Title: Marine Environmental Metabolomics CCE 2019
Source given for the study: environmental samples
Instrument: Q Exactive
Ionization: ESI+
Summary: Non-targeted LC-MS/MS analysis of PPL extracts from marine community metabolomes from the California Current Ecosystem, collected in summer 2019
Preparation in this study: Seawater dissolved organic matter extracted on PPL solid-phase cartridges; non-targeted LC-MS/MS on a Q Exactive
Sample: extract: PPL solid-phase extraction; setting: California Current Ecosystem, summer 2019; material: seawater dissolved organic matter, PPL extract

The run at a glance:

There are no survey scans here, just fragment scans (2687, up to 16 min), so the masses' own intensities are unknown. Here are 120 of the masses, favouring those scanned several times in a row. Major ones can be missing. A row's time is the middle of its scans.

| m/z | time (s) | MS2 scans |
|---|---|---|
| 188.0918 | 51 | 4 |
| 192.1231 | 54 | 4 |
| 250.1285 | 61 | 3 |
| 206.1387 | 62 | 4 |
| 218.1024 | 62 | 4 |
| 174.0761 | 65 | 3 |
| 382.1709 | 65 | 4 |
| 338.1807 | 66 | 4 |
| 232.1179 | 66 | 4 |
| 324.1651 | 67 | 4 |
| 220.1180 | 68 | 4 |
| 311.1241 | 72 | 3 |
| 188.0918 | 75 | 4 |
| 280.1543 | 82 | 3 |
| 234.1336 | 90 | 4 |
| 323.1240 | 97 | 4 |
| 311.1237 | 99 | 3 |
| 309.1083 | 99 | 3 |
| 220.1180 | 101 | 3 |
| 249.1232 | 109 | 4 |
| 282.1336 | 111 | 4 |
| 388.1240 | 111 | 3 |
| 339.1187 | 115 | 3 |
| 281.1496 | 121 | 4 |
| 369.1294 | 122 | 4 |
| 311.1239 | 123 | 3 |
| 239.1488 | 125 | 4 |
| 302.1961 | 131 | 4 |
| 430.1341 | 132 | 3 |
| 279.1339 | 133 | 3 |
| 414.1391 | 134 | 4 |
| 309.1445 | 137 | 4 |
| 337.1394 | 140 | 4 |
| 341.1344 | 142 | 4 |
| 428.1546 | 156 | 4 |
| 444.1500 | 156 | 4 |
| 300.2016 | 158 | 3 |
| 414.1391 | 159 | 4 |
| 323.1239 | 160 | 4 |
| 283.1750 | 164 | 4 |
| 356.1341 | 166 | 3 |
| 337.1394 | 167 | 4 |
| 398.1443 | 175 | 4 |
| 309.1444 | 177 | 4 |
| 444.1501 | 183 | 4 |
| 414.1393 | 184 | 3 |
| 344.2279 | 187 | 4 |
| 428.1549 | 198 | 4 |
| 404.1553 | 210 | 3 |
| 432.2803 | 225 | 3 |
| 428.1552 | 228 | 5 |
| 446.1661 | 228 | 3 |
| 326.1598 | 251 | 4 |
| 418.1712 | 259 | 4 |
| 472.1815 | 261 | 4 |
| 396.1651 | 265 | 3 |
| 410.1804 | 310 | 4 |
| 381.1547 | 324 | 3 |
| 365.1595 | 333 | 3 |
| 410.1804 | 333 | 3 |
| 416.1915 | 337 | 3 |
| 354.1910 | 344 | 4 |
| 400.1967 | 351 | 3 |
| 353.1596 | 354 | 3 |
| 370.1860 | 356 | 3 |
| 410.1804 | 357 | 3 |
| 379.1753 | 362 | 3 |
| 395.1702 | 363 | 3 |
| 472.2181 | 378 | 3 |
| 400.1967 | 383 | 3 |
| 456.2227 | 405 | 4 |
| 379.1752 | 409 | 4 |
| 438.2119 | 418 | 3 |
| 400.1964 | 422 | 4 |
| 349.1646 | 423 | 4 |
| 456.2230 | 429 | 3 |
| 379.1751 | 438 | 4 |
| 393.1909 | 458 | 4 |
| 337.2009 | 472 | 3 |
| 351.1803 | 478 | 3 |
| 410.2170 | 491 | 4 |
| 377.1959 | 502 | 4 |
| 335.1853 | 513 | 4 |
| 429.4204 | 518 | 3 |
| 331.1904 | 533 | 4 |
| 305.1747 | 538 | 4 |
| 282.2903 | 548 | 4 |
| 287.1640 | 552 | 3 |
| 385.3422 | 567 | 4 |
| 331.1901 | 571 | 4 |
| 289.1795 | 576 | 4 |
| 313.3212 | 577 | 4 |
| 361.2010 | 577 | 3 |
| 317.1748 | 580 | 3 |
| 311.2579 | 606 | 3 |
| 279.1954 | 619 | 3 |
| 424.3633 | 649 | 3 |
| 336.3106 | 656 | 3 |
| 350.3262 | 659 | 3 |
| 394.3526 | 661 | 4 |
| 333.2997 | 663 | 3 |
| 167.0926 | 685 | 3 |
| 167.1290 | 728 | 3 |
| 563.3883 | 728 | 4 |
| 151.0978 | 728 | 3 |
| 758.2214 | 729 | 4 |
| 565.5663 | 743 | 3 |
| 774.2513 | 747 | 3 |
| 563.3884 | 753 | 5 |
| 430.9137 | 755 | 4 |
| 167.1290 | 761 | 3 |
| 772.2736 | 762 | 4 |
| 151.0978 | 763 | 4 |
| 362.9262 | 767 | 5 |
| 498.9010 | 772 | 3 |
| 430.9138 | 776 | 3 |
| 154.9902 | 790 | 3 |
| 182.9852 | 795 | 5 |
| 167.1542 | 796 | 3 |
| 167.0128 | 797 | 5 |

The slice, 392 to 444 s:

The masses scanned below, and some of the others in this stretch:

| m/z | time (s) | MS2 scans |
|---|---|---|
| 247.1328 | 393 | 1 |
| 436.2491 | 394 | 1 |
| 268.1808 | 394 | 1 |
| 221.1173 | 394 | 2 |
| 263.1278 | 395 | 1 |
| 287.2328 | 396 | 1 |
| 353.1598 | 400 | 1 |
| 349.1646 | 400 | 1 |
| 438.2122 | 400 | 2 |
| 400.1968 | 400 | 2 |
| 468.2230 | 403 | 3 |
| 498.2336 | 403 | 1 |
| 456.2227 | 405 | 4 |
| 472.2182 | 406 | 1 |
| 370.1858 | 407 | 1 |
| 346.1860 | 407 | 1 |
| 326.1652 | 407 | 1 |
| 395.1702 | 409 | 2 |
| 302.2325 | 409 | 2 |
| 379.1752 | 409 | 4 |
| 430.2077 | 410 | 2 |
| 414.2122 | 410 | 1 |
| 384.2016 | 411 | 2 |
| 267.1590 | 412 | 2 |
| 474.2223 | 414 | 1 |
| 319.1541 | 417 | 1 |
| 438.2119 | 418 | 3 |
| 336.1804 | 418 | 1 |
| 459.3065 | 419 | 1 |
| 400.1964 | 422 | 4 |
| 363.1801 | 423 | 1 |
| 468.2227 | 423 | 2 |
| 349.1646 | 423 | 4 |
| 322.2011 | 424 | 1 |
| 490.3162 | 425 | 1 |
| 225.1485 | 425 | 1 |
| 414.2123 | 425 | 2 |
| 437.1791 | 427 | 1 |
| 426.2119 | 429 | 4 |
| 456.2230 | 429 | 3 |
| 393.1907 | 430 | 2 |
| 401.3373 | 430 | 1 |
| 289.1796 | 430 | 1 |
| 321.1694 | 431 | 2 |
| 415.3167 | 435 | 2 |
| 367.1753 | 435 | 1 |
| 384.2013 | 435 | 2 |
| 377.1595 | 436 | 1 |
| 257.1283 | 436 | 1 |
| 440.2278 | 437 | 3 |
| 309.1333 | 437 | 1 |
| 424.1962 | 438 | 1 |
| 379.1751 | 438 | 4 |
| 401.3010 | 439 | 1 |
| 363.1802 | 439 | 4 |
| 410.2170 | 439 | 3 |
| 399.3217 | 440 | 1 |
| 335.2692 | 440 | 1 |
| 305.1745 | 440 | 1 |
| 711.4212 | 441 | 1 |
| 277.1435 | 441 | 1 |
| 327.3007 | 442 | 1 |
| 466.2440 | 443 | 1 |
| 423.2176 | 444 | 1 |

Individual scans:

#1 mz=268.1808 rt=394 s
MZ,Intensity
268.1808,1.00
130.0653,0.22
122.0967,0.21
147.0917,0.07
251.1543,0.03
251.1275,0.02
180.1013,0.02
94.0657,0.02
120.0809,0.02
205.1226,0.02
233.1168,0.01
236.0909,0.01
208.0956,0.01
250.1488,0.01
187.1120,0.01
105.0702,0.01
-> C17H22N3+; most likely C17H21N3 as [M+H]+. No structure assigned. Estimated probability 0.94. Likely class: Benzene and substituted derivatives.

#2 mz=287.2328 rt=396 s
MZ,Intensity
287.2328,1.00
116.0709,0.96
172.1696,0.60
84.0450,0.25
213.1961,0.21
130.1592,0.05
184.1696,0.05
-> C15H31N2O3+; most likely C15H30N2O3 as [M+H]+. No structure assigned. Estimated probability 0.95.

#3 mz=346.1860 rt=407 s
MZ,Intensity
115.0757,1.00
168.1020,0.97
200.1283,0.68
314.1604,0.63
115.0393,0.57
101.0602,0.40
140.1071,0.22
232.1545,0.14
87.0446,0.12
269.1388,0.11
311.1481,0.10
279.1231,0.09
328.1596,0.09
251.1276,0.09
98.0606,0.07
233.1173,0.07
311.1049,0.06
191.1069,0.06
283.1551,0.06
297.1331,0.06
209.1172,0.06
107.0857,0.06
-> The ion is C16H28NO7+. Estimated probability 0.94.

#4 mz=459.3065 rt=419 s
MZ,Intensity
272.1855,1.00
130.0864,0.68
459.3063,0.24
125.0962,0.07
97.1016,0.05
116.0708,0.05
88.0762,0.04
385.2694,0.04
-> Low-mass fragments fit 130.0864 C6H12NO2+, 125.0962 C8H13O+, 116.0708 C5H10NO2+, 97.1016 C7H13+. Formula: undetermined. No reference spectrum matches.

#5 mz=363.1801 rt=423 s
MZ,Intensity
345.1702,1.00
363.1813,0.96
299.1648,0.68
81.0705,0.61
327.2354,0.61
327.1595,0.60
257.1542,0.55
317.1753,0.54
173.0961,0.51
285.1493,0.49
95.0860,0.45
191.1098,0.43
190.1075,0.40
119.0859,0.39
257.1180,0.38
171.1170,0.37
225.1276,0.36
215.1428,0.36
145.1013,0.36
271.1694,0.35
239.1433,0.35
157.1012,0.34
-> Fragments: 345.1702 C20H25O5+, 327.1595 C20H23O4+, 317.1753 C19H25O4+, 299.1648 C19H23O3+, 257.1542 C17H21O2+, 81.0705 C6H9+. The ion is C20H27O6+. Estimated probability 1.00.

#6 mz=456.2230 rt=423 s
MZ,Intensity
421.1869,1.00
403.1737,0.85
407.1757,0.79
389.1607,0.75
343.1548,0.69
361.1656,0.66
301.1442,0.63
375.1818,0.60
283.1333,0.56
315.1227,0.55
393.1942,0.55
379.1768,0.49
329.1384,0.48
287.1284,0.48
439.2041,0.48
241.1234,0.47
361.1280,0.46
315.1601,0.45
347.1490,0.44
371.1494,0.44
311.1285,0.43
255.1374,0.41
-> C22H34NO9+; most likely C22H30O9 as [M+NH4]+. No structure assigned. Estimated probability 0.96.

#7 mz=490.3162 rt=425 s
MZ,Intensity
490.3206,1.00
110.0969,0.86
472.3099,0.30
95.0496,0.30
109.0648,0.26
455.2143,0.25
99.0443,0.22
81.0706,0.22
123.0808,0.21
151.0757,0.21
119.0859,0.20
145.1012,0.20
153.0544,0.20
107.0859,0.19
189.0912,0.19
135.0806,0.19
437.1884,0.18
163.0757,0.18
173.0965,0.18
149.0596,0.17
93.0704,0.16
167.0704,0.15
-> Tentative composition C28H44NO6+. Estimated probability 0.89.

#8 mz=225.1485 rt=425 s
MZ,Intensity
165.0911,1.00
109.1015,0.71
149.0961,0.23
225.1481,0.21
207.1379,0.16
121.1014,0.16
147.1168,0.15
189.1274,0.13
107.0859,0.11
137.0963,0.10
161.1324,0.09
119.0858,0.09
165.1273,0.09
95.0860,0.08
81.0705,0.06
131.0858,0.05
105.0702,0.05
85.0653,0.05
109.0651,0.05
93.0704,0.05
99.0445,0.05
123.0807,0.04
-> Assigned product ions: 165.0911 C10H13O2+, 109.1015 C8H13+. C13H21O3+; most likely C13H20O3 as [M+H]+. No structure assigned. Estimated probability 0.89.

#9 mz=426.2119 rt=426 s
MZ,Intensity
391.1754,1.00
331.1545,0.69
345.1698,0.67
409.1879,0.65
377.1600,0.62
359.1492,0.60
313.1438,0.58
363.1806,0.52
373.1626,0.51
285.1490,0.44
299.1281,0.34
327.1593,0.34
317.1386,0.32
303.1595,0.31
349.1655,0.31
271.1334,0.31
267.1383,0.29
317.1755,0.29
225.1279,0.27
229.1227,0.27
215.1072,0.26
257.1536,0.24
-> Assigned ions: 391.1754 C21H27O7+, 345.1698 C20H25O5+, 331.1545 C19H23O5+. C21H32NO8+; most likely C21H28O8 as [M+NH4]+. No structure assigned. Estimated probability 0.96.

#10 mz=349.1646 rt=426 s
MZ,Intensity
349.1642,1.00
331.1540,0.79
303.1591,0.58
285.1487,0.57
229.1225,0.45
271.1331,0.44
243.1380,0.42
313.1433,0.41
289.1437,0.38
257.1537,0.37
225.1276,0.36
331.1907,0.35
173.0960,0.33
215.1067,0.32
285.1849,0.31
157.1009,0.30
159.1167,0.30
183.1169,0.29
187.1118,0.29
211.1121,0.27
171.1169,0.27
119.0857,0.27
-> The ion is C19H25O6+. Estimated probability 1.00.

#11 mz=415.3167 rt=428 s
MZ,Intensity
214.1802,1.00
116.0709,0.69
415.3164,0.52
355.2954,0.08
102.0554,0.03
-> Peaks explained: 355.2954 C20H39N2O3+, 214.1802 C12H24NO2+, 116.0709 C5H10NO2+. C22H43N2O5+; most likely C22H42N2O5 as [M+H]+. No structure assigned. Estimated probability 0.83.

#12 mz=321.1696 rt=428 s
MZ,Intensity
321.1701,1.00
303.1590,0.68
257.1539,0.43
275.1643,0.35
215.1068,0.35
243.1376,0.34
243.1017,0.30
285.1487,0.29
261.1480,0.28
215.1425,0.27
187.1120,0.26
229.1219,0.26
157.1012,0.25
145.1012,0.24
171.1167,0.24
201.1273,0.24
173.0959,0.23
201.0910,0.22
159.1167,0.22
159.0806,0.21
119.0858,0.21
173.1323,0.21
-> The ion is C18H25O5+. Estimated probability 1.00.

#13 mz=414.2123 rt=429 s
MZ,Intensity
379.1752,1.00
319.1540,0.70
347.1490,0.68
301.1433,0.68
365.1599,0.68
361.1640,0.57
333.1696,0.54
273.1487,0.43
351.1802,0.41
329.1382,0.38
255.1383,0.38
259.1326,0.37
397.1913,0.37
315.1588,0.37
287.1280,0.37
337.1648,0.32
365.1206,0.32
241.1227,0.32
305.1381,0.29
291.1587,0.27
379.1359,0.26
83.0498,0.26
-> Fragments: 379.1752 C20H27O7+, 365.1599 C19H25O7+, 347.1490 C19H23O6+, 319.1540 C18H23O5+. C20H32NO8+; most likely C20H28O8 as [M+NH4]+. No structure assigned. Estimated probability 0.97.

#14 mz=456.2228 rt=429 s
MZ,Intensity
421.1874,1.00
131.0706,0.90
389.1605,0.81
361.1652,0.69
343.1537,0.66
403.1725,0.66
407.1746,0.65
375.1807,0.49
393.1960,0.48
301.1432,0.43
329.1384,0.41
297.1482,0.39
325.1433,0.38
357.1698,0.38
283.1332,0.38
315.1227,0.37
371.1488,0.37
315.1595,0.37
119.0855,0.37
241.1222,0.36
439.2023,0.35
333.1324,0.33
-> Fragments: 421.1874 C22H29O8+, 389.1605 C21H25O7+, 375.1807 C21H27O6+, 361.1652 C20H25O6+, 329.1384 C19H21O5+, 131.0706 C6H11O3+. C22H34NO9+; most likely C22H30O9 as [M+NH4]+. No structure assigned. Estimated probability 0.96.

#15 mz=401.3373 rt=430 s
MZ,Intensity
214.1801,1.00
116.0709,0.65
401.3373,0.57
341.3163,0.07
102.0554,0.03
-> C22H45N2O4+; most likely C22H44N2O4 as [M+H]+. No structure assigned. Estimated probability 0.97.

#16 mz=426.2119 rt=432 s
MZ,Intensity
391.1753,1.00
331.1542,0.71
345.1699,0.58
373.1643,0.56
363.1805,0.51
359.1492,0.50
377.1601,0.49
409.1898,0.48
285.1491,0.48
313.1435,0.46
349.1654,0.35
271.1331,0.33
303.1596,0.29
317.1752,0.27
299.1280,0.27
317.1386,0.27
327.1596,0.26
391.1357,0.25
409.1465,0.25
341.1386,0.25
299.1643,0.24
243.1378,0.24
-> C21H32NO8+; most likely C21H28O8 as [M+NH4]+. No structure assigned. Estimated probability 0.94.

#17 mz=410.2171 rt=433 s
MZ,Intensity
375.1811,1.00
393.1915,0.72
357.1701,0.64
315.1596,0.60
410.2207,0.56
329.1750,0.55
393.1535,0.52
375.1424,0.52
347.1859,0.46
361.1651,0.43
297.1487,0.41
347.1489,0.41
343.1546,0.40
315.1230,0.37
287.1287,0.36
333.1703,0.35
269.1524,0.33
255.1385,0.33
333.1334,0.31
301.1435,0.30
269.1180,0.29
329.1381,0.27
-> C21H32NO7+; most likely C21H28O7 as [M+NH4]+. No structure assigned. Estimated probability 0.96.

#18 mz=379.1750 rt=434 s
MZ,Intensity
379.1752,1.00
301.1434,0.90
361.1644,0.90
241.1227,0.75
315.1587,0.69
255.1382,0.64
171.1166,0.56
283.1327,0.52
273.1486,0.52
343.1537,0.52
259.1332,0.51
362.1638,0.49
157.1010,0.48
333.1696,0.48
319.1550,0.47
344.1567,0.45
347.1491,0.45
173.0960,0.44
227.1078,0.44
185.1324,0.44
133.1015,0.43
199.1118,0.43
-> C20H27O7+; most likely C20H26O7 as [M+H]+. No structure assigned. Estimated probability 0.90.

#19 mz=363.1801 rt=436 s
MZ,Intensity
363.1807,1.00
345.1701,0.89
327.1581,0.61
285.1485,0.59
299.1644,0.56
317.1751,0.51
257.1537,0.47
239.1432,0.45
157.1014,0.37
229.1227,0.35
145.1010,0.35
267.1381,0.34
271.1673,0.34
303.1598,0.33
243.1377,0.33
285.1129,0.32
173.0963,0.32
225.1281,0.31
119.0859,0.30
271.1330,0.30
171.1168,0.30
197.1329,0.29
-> Fragments: 345.1701 C20H25O5+, 299.1644 C19H23O3+, 285.1485 C18H21O3+. C20H27O6+; most likely C20H26O6 as [M+H]+. No structure assigned. Estimated probability 0.92.

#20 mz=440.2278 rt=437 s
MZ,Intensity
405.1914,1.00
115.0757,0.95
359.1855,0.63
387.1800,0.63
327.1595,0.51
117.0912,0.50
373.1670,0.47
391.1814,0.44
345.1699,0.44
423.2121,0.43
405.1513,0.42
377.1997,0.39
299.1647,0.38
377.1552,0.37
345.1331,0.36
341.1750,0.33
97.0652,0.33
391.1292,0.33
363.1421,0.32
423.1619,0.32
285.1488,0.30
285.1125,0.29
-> C22H34NO8+; most likely C22H30O8 as [M+NH4]+. No structure assigned. Estimated probability 0.96.

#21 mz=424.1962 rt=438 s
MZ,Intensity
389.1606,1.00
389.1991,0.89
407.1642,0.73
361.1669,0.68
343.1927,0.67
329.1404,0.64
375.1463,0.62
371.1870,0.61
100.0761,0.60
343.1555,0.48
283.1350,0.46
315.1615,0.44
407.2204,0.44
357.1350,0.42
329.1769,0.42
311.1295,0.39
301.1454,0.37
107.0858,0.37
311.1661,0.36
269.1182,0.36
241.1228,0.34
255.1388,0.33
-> The ion is C21H30NO8+. Estimated probability 1.00.

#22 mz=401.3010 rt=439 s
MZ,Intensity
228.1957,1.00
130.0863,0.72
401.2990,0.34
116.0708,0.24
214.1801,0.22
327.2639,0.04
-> Tentative composition C21H41N2O5+. This ion alone may not settle the call. Estimated probability 0.53.

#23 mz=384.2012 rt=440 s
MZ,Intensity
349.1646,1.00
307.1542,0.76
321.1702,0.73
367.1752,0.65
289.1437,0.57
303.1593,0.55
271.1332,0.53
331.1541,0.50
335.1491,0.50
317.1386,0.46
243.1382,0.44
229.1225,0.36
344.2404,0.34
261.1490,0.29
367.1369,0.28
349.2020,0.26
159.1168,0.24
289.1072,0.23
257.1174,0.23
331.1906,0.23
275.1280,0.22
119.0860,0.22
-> Fragments: 349.1646 C19H25O6+, 321.1702 C18H25O5+, 307.1542 C17H23O5+. C19H30NO7+; most likely C19H26O7 as [M+NH4]+. No structure assigned. Estimated probability 0.97.

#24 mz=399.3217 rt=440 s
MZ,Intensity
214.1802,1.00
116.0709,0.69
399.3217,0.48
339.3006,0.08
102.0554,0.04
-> Peaks explained: 339.3006 C20H39N2O2+, 214.1802 C12H24NO2+, 116.0709 C5H10NO2+. Tentative composition C22H43N2O4+. Estimated probability 0.64.

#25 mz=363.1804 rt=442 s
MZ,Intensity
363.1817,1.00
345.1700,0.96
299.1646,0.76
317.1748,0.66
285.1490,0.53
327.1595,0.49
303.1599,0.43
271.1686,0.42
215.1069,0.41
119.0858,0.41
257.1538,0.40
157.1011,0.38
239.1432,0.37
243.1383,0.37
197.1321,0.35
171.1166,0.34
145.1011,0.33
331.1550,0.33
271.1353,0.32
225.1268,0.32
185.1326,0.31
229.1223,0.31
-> Assigned product ions: 345.1700 C20H25O5+, 317.1748 C19H25O4+, 299.1646 C19H23O3+. The ion is C20H27O6+. Estimated probability 1.00.

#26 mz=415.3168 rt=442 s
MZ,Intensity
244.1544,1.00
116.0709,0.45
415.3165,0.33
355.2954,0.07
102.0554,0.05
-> Ion C22H43N2O5+; neutral C22H42N2O5, RDBE 3; structure open.

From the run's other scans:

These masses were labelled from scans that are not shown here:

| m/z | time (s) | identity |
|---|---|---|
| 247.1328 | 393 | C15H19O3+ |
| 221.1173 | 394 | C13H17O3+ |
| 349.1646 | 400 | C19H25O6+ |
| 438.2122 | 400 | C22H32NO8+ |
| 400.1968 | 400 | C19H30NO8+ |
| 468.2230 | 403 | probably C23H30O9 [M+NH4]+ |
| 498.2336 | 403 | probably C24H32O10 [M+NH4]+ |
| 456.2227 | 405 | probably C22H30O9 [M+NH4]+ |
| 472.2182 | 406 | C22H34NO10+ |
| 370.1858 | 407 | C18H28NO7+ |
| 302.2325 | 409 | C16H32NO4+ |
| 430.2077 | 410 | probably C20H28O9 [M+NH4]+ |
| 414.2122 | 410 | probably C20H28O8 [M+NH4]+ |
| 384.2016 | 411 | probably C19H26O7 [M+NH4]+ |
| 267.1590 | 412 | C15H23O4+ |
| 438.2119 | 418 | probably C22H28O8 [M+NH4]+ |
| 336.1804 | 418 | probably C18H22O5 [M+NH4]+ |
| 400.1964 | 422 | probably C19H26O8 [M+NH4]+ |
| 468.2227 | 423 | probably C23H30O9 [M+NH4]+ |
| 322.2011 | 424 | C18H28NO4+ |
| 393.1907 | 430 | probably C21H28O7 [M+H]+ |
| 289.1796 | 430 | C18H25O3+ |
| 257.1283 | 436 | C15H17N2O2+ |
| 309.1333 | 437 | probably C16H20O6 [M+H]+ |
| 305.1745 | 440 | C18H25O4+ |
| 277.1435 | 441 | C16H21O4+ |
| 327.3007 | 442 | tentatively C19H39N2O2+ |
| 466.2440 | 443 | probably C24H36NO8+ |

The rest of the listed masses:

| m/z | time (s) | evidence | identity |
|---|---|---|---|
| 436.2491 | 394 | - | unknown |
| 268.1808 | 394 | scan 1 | probably C17H21N3 [M+H]+ |
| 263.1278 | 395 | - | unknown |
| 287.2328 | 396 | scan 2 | probably C15H30N2O3 [M+H]+ |
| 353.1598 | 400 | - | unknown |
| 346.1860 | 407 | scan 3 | C16H28NO7+ |
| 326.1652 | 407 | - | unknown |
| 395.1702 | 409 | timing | probably [M+H-H2O]+ of the molecule that gives 430.2077 (C20H28O9) |
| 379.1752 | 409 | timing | probably [M+H-H2O]+ of the molecule that gives 414.2122 (C20H28O8) |
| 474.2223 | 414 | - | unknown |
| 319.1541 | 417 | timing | probably [M+H]+ of the molecule that gives 336.1804 (C18H22O5) |
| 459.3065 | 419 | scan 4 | unknown |
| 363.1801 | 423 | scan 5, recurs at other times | C20H27O6+ (perhaps background, or a peak's tail) |
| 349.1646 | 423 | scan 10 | C19H25O6+ |
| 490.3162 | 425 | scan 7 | tentatively C28H44NO6+ |
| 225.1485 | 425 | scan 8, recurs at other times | probably C13H20O3 [M+H]+ (perhaps background, or a peak's tail) |
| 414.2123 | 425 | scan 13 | probably C20H28O8 [M+NH4]+ |
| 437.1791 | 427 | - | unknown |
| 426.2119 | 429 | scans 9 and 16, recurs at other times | probably C21H28O8 [M+NH4]+ (perhaps background, or a peak's tail) |
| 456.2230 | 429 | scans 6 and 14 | probably C22H30O9 [M+NH4]+ |
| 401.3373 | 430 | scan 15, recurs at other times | probably C22H44N2O4 [M+H]+ (perhaps background, or a peak's tail) |
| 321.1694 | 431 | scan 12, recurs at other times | C18H25O5+ (perhaps background, or a peak's tail) |
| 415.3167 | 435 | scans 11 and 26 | probably C22H42N2O5 [M+H]+ |
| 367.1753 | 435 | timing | probably [M+H]+ of the molecule that gives 384.2013 (C19H26O7) |
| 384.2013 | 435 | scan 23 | probably C19H26O7 [M+NH4]+ |
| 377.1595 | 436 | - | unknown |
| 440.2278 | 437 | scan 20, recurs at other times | probably C22H30O8 [M+NH4]+ (perhaps background, or a peak's tail) |
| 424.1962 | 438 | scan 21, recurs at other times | C21H30NO8+ (perhaps background, or a peak's tail) |
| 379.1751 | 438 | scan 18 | probably C20H26O7 [M+H]+ |
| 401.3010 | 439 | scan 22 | tentatively C21H41N2O5+ |
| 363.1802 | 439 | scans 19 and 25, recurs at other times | probably C20H26O6 [M+H]+ (perhaps background, or a peak's tail) |
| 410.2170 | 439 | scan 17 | probably C21H28O7 [M+NH4]+ |
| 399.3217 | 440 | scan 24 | tentatively C22H43N2O4+ |
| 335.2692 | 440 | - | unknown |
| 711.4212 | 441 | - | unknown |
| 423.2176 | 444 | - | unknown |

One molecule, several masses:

- At 410 s, 2 masses probably come from one molecule, C20H28O9: 430.2077 [M+NH4]+ and 395.1702 [M+H-H2O]+.
- At 410 s, 2 masses probably come from one molecule, C20H28O8: 414.2122 [M+NH4]+ and 379.1752 [M+H-H2O]+.
- At 418 s, 2 masses probably come from one molecule, C18H22O5: 336.1804 [M+NH4]+ and 319.1541 [M+H]+.
- At 435 s, 2 masses probably come from one molecule, C19H26O7: 384.2013 [M+NH4]+ and 367.1753 [M+H]+.